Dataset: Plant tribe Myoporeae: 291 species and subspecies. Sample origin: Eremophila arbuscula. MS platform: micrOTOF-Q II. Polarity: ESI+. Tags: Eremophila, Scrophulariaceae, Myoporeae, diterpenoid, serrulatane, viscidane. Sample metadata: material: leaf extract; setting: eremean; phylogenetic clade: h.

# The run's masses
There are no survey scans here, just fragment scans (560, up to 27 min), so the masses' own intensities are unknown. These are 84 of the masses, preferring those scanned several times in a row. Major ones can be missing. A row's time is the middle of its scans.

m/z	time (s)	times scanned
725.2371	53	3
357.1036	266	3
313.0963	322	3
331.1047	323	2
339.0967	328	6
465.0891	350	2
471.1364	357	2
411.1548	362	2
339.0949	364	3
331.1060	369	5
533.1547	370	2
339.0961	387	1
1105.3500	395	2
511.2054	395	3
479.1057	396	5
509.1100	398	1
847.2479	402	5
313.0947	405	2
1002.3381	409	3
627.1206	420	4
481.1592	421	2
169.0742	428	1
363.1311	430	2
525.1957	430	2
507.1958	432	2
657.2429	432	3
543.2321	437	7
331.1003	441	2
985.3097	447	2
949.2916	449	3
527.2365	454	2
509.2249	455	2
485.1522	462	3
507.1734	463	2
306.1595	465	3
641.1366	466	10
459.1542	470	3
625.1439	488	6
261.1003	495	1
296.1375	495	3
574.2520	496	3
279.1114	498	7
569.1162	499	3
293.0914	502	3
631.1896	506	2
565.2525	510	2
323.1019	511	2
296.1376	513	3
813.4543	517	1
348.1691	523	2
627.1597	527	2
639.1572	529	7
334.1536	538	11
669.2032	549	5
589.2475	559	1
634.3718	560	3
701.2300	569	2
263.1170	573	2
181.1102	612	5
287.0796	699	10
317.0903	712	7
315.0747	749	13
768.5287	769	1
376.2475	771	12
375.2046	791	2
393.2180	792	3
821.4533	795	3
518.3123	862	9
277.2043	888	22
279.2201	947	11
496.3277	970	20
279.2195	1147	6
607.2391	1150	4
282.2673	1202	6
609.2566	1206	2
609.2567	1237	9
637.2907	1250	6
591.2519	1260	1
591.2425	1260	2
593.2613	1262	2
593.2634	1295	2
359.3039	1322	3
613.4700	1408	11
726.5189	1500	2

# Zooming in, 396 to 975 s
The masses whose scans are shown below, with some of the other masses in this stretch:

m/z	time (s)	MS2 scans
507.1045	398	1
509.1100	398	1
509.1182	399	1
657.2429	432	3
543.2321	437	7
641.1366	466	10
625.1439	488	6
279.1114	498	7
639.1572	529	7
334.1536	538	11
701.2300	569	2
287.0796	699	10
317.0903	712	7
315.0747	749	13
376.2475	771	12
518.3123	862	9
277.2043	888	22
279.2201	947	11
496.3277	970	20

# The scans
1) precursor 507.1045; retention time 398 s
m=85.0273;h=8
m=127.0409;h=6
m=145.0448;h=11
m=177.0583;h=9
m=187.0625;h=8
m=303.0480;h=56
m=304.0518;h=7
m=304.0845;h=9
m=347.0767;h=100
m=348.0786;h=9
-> Tentatively Quercetin-3-O-glucosyl-6''-acetate, CC(=O)OCC1OC(Oc2c(-c3ccc(O)c(O)c3)oc3cc(O)cc(O)c3c2=O)C(O)C(O)C1O or a related isomer (C23H22O13, [M+H]+). Likely class: Flavonoids.
Chance of each structure for C23H22O13 [M+H]+: Quercetin-3-O-glucosyl-6''-acetate, CC(=O)OCC1OC(Oc2c(-c3ccc(O)c(O)c3)oc3cc(O)cc(O)c3c2=O)C(O)C(O)C1O, p=24% | something else, p=76%
Peaks: 85.0273 = C4H5O2+ | 303.0480 = C15H11O7+ | 347.0767 = C17H15O8+

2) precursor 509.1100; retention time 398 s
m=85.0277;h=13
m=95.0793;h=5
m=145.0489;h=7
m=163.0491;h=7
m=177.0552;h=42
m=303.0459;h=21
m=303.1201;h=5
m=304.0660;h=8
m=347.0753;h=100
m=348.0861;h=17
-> Best ion formula, uncertain: C23H23O13+. What was isolated is the M+2 isotope of that ion.

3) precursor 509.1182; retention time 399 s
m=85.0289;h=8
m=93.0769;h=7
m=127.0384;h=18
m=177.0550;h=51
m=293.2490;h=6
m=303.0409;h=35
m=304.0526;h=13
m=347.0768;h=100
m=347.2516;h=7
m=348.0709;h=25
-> Tentatively Quercetin-3-O-glucosyl-6''-acetate, CC(=O)OCC1OC(Oc2c(-c3ccc(O)c(O)c3)oc3cc(O)cc(O)c3c2=O)C(O)C(O)C1O or a related isomer (C23H22O13, [M+H]+). Likely class: Flavonoids. What was isolated is the M+2 isotope of that ion.

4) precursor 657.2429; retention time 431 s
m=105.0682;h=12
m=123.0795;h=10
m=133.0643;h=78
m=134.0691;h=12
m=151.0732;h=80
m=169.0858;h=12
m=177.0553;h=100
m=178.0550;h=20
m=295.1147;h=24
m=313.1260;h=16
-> Ion C30H41O16+, likely [M+H]+ of C30H40O16; structure open.
Peaks: 105.0682 = C8H9+ | 123.0795 = C8H11O+ | 133.0643 = C9H9O+ | 169.0858 = C9H13O3+ | 177.0553 = C10H9O3+ | 313.1260 = C15H21O7+

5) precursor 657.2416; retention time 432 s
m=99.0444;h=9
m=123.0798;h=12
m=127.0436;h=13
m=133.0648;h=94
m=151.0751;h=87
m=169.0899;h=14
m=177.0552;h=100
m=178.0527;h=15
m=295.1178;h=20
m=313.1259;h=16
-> The ion is C30H41O16+. Likely class: Prenol lipids.
Peaks: 99.0444 = C5H7O2+ | 123.0798 = C8H11O+ | 133.0648 = C9H9O+ | 151.0751 = C9H11O2+ | 177.0552 = C10H9O3+ | 295.1178 = C15H19O6+ | 313.1259 = C15H21O7+

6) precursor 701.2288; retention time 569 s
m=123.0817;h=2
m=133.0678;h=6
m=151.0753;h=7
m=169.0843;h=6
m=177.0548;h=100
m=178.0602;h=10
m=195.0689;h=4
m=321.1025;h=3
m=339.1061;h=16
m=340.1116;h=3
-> Best ion formula, uncertain: C31H41O18+.
Peaks: 151.0753 = C9H11O2+ | 169.0843 = C9H13O3+ | 177.0548 = C10H9O3+ | 339.1061 = C16H19O8+

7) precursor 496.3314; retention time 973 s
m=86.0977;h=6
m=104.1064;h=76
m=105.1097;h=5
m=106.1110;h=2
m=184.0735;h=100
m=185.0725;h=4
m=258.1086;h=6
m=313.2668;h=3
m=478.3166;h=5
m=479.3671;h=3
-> The ion is C24H51NO7P+. Likely class: Glycerophospholipids.
Peaks: 86.0977 = C5H12N+ | 104.1064 = C5H14NO+ | 258.1086 = C8H21NO6P+

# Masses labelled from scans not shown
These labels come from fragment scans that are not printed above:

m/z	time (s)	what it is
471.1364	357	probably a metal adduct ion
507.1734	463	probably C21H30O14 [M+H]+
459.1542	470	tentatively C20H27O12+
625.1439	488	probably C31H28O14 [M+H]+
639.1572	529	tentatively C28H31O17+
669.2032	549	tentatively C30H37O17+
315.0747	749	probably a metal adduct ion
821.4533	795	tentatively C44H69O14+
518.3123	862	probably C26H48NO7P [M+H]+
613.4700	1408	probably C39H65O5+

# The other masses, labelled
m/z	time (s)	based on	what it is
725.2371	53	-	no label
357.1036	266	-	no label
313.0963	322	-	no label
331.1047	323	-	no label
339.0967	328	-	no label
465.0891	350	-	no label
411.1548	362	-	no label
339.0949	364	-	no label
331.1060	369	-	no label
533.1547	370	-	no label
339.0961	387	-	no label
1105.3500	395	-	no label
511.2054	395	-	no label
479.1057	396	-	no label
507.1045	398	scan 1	tentatively Quercetin-3-O-glucosyl-6''-acetate or an isomer, C23H22O13 [M+H]+
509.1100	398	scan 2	perhaps an isotope peak of C23H23O13+
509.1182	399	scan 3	perhaps an isotope peak of C23H23O13+
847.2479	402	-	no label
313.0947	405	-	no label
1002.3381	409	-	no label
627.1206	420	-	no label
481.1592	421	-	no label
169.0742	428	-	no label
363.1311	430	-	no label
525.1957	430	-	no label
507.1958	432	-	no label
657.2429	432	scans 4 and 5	probably C30H40O16 [M+H]+
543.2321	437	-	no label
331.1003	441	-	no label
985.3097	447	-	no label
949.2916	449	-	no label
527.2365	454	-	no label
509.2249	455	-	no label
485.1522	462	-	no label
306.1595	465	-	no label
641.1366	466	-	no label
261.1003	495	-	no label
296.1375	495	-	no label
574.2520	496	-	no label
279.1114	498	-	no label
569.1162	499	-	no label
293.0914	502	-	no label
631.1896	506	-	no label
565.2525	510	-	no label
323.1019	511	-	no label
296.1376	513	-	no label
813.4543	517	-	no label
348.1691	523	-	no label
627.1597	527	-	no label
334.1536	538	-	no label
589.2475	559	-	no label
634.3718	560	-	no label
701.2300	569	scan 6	tentatively C31H41O18+
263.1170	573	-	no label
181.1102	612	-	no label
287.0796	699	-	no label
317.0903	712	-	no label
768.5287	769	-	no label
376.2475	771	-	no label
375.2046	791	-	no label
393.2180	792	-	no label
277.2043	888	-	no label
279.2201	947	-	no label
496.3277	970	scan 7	C24H51NO7P+
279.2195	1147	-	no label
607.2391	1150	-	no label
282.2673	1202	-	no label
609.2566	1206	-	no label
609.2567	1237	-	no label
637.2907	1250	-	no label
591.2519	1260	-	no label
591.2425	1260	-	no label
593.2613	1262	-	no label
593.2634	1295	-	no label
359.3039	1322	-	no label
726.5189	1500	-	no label